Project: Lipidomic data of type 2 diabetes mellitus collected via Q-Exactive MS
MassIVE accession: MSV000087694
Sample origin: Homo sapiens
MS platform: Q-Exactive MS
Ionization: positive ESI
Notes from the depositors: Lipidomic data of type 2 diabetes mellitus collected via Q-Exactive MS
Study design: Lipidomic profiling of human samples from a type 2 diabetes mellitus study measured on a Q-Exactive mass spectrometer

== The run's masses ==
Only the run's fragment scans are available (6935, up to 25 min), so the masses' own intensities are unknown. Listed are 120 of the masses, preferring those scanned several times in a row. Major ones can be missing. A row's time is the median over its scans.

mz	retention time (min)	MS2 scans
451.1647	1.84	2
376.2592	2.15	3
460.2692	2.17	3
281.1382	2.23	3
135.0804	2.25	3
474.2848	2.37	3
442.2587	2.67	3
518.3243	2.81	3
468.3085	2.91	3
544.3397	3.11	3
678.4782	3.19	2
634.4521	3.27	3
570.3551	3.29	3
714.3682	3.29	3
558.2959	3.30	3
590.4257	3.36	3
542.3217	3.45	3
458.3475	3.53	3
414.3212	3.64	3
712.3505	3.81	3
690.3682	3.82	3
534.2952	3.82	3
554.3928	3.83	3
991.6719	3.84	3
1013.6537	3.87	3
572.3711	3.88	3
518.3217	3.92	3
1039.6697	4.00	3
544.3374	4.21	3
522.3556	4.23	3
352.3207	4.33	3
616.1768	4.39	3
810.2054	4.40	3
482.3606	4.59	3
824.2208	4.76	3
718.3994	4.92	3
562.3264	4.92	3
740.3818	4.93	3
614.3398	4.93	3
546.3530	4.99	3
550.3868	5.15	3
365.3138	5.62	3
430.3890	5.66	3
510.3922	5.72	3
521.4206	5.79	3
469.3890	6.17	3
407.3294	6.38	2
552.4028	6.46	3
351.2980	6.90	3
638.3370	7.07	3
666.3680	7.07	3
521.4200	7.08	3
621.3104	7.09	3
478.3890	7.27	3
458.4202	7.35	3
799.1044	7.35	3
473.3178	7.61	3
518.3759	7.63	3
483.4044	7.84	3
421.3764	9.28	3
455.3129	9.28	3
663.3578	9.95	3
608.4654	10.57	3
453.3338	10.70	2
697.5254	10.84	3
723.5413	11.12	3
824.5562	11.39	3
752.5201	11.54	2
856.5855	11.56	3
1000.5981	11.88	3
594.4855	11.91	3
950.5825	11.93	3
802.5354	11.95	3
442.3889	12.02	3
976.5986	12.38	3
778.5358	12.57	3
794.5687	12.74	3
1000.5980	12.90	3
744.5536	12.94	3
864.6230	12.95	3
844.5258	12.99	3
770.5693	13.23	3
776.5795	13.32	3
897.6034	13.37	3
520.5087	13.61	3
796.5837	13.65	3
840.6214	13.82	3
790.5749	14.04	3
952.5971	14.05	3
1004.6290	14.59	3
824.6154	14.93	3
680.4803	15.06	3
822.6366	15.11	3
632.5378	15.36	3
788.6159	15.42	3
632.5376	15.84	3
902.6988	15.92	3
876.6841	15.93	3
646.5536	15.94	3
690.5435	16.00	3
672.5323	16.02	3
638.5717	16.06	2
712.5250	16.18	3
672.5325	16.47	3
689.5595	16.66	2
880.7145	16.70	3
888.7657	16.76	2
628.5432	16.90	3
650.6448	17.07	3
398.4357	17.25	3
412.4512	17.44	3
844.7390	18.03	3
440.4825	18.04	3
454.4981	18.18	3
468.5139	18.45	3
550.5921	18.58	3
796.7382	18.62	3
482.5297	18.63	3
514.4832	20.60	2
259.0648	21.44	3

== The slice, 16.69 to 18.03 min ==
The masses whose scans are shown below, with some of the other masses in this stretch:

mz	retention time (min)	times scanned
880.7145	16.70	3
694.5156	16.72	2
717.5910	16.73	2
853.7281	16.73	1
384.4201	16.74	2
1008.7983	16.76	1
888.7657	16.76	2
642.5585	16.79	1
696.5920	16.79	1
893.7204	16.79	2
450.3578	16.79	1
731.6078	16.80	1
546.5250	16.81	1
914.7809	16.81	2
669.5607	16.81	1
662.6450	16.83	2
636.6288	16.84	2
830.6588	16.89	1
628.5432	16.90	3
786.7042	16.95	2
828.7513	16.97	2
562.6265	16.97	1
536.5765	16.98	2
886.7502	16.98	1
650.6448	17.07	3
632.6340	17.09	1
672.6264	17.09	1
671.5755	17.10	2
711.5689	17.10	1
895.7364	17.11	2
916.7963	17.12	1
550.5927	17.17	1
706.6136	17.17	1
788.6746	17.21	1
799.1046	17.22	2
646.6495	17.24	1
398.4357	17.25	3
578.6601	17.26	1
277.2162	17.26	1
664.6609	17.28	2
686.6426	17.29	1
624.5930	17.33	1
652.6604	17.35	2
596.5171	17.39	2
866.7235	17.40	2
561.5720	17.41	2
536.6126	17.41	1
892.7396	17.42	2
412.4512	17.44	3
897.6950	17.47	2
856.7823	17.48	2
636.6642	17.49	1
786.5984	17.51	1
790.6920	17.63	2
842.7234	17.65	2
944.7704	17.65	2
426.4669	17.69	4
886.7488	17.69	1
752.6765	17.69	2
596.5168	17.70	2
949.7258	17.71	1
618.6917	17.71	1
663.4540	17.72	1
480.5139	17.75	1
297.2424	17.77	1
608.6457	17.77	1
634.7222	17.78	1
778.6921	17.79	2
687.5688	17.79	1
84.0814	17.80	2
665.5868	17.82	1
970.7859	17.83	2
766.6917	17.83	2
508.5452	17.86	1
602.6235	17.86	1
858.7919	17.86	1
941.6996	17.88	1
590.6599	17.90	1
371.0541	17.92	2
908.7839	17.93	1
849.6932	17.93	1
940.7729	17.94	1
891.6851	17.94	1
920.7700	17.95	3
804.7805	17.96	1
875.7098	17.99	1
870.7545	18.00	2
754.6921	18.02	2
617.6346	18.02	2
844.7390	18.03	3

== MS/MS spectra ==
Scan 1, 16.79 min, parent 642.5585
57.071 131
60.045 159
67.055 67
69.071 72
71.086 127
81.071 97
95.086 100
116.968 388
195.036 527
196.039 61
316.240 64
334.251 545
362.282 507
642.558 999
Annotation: By mass alone: 95.086 C7H11+. Tentative formulas, best first: C38H77NO4P+, score 0.39. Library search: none.

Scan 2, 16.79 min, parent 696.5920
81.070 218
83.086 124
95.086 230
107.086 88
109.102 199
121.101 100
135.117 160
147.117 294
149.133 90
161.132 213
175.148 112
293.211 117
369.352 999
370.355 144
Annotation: Ion C45H78NO4+, likely [M+NH4]+ of C45H74O4; structure open. (p = 0.87). Class: Steroids and steroid derivatives.
Peak assignments: 293.211: C18H29O3+; 175.148: C13H19+; 161.132: C12H17+; 149.133: C11H17+; 147.117: C11H15+; 135.117: C10H15+; 121.101: C9H13+; 109.102: C8H13+; 107.086: C8H11+; 95.086: C7H11+; 83.086: C6H11+; 81.070: C6H9+

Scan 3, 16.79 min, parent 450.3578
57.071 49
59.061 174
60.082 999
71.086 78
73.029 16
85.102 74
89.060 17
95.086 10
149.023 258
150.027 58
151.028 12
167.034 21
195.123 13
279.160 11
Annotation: Ion formula probably C27H48NO4+. This ion alone may not settle the call. (p = 0.73).
Peak assignments: 149.023: C8H5O3+; 85.102: C6H13+; 71.086: C5H11+; 57.071: C4H9+

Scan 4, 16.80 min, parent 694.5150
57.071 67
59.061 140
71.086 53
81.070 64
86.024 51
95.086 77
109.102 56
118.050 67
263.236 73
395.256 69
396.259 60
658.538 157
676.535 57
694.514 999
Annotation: By mass alone: 118.050 C4H8NO3+, 109.102 C8H13+, 95.086 C7H11+, 86.024 C3H4NO2+, 81.070 C6H9+, 71.086 C5H11+. Formula: undetermined. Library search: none.

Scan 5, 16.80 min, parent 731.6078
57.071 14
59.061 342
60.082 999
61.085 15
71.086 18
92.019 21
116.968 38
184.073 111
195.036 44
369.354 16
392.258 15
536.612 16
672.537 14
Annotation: Ion formula probably C41H84N2O6P+. (p = 0.75).
Peak assignments: 184.073: C5H15NO4P+; 60.082: C3H10N+; 59.061: C2H7N2+

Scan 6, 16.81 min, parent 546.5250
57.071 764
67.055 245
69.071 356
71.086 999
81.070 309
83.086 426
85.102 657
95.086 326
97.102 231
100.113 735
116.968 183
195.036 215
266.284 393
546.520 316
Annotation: By mass alone: 100.113 C6H14N+, 97.102 C7H13+, 95.086 C7H11+, 85.102 C6H13+, 83.086 C6H11+, 81.070 C6H9+. Formula: undetermined. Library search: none.

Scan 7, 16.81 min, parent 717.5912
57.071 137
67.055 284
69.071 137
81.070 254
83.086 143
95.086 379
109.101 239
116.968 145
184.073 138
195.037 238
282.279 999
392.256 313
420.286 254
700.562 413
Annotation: Ion formula probably C40H82N2O6P+. This spectrum alone may not be enough to confirm it. (p = 0.59).
Peak assignments: 392.256: C19H39NO5P+; 184.073: C5H15NO4P+; 109.101: C8H13+; 95.086: C7H11+; 83.086: C6H11+; 81.070: C6H9+; 69.071: C5H9+; 67.055: C5H7+; 57.071: C4H9+

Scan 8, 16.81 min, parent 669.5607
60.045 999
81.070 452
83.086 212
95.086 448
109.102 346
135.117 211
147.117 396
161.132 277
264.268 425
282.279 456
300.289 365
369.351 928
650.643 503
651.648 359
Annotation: By mass alone: 135.117 C10H15+, 109.102 C8H13+, 95.086 C7H11+, 83.086 C6H11+, 81.070 C6H9+. Formula: undetermined. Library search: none.

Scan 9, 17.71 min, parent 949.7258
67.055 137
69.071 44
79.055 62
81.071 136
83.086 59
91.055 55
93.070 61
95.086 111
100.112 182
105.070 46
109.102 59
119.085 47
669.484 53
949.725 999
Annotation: Ion formula probably C61H98NaO6+. (p = 0.90).
Peak assignments: 949.725: precursor; 119.085: C9H11+; 109.102: C8H13+; 105.070: C8H9+; 95.086: C7H11+; 93.070: C7H9+; 91.055: C7H7+; 83.086: C6H11+; 81.071: C6H9+; 79.055: C6H7+; 69.071: C5H9+; 67.055: C5H7+

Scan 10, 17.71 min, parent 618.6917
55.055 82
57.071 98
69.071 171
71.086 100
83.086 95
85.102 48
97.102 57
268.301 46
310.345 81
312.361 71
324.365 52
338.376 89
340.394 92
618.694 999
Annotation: Ion formula probably C43H88N+. (p = 0.85).
Peak assignments: 618.694: precursor; 340.394: C23H50N+; 268.301: C18H38N+; 97.102: C7H13+; 85.102: C6H13+; 83.086: C6H11+; 71.086: C5H11+; 69.071: C5H9+; 57.071: C4H9+; 55.055: C4H7+

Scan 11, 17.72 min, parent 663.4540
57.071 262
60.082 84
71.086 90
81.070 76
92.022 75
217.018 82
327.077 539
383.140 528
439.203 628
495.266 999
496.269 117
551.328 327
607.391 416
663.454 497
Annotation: Ion formula C42H64O4P+; adduct and structure open.

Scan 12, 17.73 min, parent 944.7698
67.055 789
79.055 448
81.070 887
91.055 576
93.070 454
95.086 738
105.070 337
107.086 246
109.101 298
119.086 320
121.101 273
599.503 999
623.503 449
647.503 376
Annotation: Ion formula probably C59H103NNaO6+. This ion alone may not settle the call. (p = 0.75).
Peak assignments: 647.503: C41H68NaO4+; 623.503: C39H68NaO4+; 599.503: C37H68NaO4+; 121.101: C9H13+; 119.086: C9H11+; 109.101: C8H13+; 107.086: C8H11+; 105.070: C8H9+; 95.086: C7H11+; 93.070: C7H9+; 91.055: C7H7+; 81.070: C6H9+; 79.055: C6H7+; 67.055: C5H7+

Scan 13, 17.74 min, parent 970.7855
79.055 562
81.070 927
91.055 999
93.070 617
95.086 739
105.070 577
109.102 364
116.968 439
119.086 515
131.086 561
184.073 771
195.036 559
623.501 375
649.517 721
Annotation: Formula only (level 4): ion C63H104NO6+; adduct uncertain.
Peak assignments: 131.086: C10H11+; 119.086: C9H11+; 109.102: C8H13+; 105.070: C8H9+; 95.086: C7H11+; 93.070: C7H9+; 91.055: C7H7+; 81.070: C6H9+; 79.055: C6H7+

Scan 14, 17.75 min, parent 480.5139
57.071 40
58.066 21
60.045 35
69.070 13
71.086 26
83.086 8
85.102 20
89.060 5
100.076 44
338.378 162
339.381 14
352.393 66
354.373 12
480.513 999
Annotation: Ion formula C32H66NO+; adduct and structure open.

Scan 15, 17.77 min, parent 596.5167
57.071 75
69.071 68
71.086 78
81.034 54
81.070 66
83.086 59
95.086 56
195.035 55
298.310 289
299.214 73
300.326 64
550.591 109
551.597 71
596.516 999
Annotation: By mass alone: 95.086 C7H11+, 83.086 C6H11+, 81.070 C6H9+, 81.034 C5H5O+. Formula: undetermined. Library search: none.

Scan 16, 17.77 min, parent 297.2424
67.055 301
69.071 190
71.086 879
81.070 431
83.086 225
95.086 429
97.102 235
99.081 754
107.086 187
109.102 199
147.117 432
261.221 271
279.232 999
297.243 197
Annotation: Ion formula C18H33O3+; adduct and structure open. (p = 1.00).
Peak assignments: 297.243: precursor; 147.117: C11H15+; 109.102: C8H13+ (loss of C10H20O3); 107.086: C8H11+ (loss of C10H22O3); 99.081: C6H11O+ (loss of C12H22O2); 97.102: C7H13+; 95.086: C7H11+; 83.086: C6H11+; 81.070: C6H9+; 71.086: C5H11+; 69.071: C5H9+; 67.055: C5H7+

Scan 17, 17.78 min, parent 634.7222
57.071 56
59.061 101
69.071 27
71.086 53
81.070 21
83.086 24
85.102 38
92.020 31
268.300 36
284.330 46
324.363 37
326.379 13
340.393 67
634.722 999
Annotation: Ion C44H92N+, likely [M]+ of C44H92N; structure open.

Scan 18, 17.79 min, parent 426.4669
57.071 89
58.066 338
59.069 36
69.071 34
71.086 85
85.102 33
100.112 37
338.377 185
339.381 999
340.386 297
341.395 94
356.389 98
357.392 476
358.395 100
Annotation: Ion formula C28H60NO+; adduct and structure open. A better scan would help confirm this. Much of the strong signal is not assigned to this ion.

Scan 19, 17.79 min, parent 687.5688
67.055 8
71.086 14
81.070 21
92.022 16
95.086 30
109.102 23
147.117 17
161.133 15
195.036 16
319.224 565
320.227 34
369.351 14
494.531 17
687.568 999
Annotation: Ion formula probably C45H76NaO3+.

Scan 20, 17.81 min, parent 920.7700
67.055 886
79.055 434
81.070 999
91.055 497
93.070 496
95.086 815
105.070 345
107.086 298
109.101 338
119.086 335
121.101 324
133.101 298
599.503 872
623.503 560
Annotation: triacylglycerol; TG 56:8; C59H98O6; [M+NH4]+.
Peak assignments: 133.101: C10H13+; 121.101: C9H13+; 119.086: C9H11+; 109.101: C8H13+; 107.086: C8H11+; 105.070: C8H9+; 95.086: C7H11+; 93.070: C7H9+; 91.055: C7H7+; 81.070: C6H9+; 79.055: C6H7+; 67.055: C5H7+

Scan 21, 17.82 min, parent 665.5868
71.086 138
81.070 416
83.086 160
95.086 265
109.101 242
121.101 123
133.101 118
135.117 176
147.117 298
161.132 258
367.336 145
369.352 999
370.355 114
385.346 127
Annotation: Ion formula C45H77O3+; adduct and structure open. (p = 0.93).
Peak assignments: 367.336: C27H43+; 161.132: C12H17+; 147.117: C11H15+; 135.117: C10H15+; 133.101: C10H13+; 121.101: C9H13+; 109.101: C8H13+; 95.086: C7H11+; 83.086: C6H11+; 81.070: C6H9+; 71.086: C5H11+

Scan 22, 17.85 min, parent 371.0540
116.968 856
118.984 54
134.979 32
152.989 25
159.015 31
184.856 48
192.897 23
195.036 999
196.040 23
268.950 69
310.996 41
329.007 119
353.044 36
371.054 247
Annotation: Reads as metal adduct ion. (p = 0.78)

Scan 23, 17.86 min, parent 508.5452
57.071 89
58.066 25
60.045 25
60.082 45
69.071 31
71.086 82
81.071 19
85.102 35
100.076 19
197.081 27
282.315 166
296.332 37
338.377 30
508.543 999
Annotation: By mass alone: 100.076 C5H10NO+, 85.102 C6H13+, 81.071 C6H9+, 71.086 C5H11+, 69.071 C5H9+. Formula: undetermined. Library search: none.

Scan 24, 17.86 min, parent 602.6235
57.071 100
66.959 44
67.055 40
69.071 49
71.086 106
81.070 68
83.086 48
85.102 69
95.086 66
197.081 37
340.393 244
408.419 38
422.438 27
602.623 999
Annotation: Ion formula probably C41H80NO+. (p = 0.74). Class: Fatty Acyls.
Peak assignments: 602.623: precursor; 422.438: C28H56NO+ (loss of C13H24); 95.086: C7H11+; 85.102: C6H13+; 83.086: C6H11+; 81.070: C6H9+; 71.086: C5H11+; 69.071: C5H9+; 67.055: C5H7+; 57.071: C4H9+
Possible structures for C41H79NO [M+H]+ (probability): CCCCCC=CCC=CCCCCCCCC(=O)NCCCCCCCCCCCCCCCCCCCCCCC (in silico) (8%); CCCCCC=CCC=CCCCCCCCC(=O)N(C)CCCCCCCCCCCCCCCCCCCCCC (in silico) (5%); other (87%)

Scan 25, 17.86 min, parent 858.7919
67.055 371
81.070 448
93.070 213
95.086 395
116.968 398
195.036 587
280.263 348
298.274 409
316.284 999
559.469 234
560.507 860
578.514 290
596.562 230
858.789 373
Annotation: Ion formula probably C55H104NO5+. This spectrum alone may not be enough to confirm it.

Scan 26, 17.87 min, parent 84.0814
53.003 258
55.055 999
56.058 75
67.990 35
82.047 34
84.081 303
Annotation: Ion formula probably C5H10N+. (p = 0.85).
Peak assignments: 84.081: precursor; 55.055: C4H7+ (loss of CH3N)

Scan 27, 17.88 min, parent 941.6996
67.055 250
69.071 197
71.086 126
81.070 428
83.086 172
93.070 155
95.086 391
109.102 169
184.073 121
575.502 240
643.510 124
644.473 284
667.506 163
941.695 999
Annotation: Elutes with scan 20, and together they fit one molecule, C59H98O6, as [M+NH4]+ there and [M+K]+ here. Without that clue: By mass alone: 109.102 C8H13+, 95.086 C7H11+, 93.070 C7H9+, 83.086 C6H11+, 81.070 C6H9+, 71.086 C5H11+. Formula: undetermined. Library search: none.

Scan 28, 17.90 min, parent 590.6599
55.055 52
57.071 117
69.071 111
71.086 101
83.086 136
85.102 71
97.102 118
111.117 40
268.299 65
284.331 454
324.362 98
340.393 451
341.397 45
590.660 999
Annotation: Ion formula probably C41H84N+.

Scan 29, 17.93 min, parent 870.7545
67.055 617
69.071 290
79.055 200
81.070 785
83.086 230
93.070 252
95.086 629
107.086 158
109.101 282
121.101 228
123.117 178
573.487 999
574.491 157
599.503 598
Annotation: [M+NH4]+ of TG 52:5, C55H96O6 (rule-based lipid annotation). Sum composition; the individual chains are not resolved.
Peak assignments: 123.117: C9H15+; 121.101: C9H13+; 109.101: C8H13+; 107.086: C8H11+; 95.086: C7H11+; 93.070: C7H9+; 83.086: C6H11+; 81.070: C6H9+; 79.055: C6H7+; 69.071: C5H9+; 67.055: C5H7+

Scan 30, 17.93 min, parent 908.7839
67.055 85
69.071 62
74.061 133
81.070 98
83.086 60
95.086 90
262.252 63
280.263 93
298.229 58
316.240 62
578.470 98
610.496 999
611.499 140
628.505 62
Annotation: By mass alone: 95.086 C7H11+, 83.086 C6H11+, 81.070 C6H9+, 74.061 C3H8NO+. Formula: undetermined. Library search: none.

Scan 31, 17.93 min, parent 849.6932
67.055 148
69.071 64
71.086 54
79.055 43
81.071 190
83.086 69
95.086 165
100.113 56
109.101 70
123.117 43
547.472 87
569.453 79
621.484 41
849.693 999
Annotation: Ion formula probably C53H94NaO6+.
Peak assignments: 849.693: precursor; 123.117: C9H15+; 109.101: C8H13+; 95.086: C7H11+; 83.086: C6H11+; 81.071: C6H9+; 79.055: C6H7+; 71.086: C5H11+; 69.071: C5H9+; 67.055: C5H7+

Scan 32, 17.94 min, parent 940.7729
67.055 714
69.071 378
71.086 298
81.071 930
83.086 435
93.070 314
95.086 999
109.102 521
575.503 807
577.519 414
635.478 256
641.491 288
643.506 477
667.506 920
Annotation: By mass alone: 109.102 C8H13+, 95.086 C7H11+, 93.070 C7H9+, 83.086 C6H11+, 81.071 C6H9+. Formula: undetermined. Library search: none.

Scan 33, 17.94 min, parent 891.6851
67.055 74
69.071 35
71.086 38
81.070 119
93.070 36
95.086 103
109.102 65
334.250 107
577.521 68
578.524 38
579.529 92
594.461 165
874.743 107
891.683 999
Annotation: Elutes with scan 29, and the two masses fit one molecule, C55H96O6, as [M+NH4]+ there and [M+K]+ here. The ion is then C55H96KO6+.
Peak assignments: 891.683: precursor; 579.529: C39H72K+; 577.521: C37H69O4+; 109.102: C8H13+; 95.086: C7H11+; 93.070: C7H9+; 81.070: C6H9+; 71.086: C5H11+; 69.071: C5H9+; 67.055: C5H7+

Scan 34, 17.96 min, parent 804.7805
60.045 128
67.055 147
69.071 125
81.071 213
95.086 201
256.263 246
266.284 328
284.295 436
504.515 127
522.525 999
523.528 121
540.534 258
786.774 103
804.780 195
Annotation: Neutral losses: H2O to 786.774. By mass alone: 95.086 C7H11+, 81.071 C6H9+, 69.071 C5H9+. Formula: undetermined. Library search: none.

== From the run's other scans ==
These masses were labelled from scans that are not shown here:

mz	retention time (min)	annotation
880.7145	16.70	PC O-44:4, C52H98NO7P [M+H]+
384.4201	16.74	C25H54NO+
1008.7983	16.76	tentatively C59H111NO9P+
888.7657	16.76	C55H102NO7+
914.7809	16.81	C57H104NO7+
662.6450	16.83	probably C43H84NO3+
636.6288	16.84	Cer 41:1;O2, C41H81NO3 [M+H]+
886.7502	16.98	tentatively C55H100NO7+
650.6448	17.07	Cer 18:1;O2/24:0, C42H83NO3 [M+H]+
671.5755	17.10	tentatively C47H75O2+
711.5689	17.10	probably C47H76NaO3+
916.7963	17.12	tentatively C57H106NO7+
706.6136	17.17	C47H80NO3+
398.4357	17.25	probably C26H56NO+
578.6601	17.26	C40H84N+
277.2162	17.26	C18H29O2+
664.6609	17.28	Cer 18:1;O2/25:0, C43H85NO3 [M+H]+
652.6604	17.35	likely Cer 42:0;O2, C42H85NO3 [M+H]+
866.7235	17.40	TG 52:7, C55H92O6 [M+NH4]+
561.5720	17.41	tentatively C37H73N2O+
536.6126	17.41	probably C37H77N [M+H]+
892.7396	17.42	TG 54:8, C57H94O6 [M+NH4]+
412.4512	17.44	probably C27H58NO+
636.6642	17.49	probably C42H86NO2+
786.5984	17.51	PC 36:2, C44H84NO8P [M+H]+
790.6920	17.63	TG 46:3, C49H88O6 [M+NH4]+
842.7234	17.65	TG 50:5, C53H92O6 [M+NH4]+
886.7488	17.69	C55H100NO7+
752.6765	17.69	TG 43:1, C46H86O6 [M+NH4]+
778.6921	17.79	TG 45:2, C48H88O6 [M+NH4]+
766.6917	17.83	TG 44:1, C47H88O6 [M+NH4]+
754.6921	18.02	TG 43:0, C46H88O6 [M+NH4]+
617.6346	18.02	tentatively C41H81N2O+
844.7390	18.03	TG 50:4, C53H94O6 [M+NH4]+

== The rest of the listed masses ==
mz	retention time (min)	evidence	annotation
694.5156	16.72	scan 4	unknown
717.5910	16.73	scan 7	tentatively C40H82N2O6P+
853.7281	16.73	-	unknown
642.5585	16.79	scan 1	unknown
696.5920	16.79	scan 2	probably C45H74O4 [M+NH4]+
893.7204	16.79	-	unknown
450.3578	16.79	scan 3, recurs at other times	tentatively C27H48NO4+ (perhaps background, or a peak's tail)
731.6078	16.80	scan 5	tentatively C41H84N2O6P+
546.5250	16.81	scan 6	unknown
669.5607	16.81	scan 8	unknown
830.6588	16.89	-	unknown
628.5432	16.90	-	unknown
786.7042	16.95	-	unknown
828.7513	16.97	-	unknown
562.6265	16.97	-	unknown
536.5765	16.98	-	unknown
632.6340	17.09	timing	probably [M+H-H2O]+ of the molecule that gives 650.6448 (Cer 18:1;O2/24:0)
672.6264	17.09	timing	probably [M+Na]+ of the molecule that gives 650.6448 (Cer 18:1;O2/24:0)
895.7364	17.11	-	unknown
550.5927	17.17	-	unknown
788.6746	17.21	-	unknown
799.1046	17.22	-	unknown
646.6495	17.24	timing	probably [M+H-H2O]+ of the molecule that gives 664.6609 (Cer 18:1;O2/25:0)
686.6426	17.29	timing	probably [M+Na]+ of the molecule that gives 664.6609 (Cer 18:1;O2/25:0)
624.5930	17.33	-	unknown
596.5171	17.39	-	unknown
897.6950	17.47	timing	probably [M+Na]+ of the molecule that gives 892.7396 (TG 54:8)
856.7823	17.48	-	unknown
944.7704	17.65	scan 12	tentatively C59H103NNaO6+
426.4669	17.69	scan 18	probably C28H60NO+ (the spectrum may be mixed)
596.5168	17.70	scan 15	unknown
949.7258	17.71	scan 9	tentatively C61H98NaO6+
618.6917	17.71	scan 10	tentatively C43H88N+
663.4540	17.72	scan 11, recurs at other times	probably C42H64O4P+ (perhaps background, or a peak's tail)
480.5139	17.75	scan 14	probably C32H66NO+
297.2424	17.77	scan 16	C18H33O3+
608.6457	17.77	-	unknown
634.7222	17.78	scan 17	probably C44H92N [M]+
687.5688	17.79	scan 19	tentatively C45H76NaO3+
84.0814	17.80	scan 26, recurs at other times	tentatively C5H10N+ (perhaps background, or a peak's tail)
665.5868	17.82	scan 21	C45H77O3+
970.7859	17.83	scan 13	C63H104NO6+
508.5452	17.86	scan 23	unknown
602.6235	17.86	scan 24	tentatively C41H80NO+
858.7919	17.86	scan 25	tentatively C55H104NO5+
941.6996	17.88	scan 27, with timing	probably [M+K]+ of the molecule that gives 920.7700 (TG 56:8)
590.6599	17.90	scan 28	tentatively C41H84N+
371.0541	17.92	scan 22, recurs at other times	probably a metal adduct ion (perhaps background, or a peak's tail)
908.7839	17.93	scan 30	unknown
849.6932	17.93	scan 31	tentatively C53H94NaO6+
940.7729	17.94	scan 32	unknown
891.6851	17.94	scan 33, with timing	probably [M+K]+ of the molecule that gives 870.7545 (TG 52:5)
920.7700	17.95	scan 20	TG 56:8, C59H98O6 [M+NH4]+
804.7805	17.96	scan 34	unknown
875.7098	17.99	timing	probably [M+Na]+ of the molecule that gives 870.7545 (TG 52:5)
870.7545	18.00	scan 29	TG 52:5, C55H96O6 [M+NH4]+

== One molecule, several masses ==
- At 17.07 min, 3 masses probably come from one molecule, Cer 18:1;O2/24:0 (C42H83NO3): 650.6448 [M+H]+, 672.6264 [M+Na]+ and 632.6340 [M+H-H2O]+.
- At 17.28 min, 3 masses probably come from one molecule, Cer 18:1;O2/25:0 (C43H85NO3): 664.6609 [M+H]+, 686.6426 [M+Na]+ and 646.6495 [M+H-H2O]+.
- At 17.42 min, 2 masses probably come from one molecule, TG 54:8 (C57H94O6): 892.7396 [M+NH4]+ and 897.6950 [M+Na]+.
- At 17.95 min, 2 masses probably come from one molecule, TG 56:8 (C59H98O6): 920.7700 [M+NH4]+ and 941.6996 [M+K]+.
- At 18.00 min, 3 masses probably come from one molecule, TG 52:5 (C55H96O6): 870.7545 [M+NH4]+, 875.7098 [M+Na]+ and 891.6851 [M+K]+.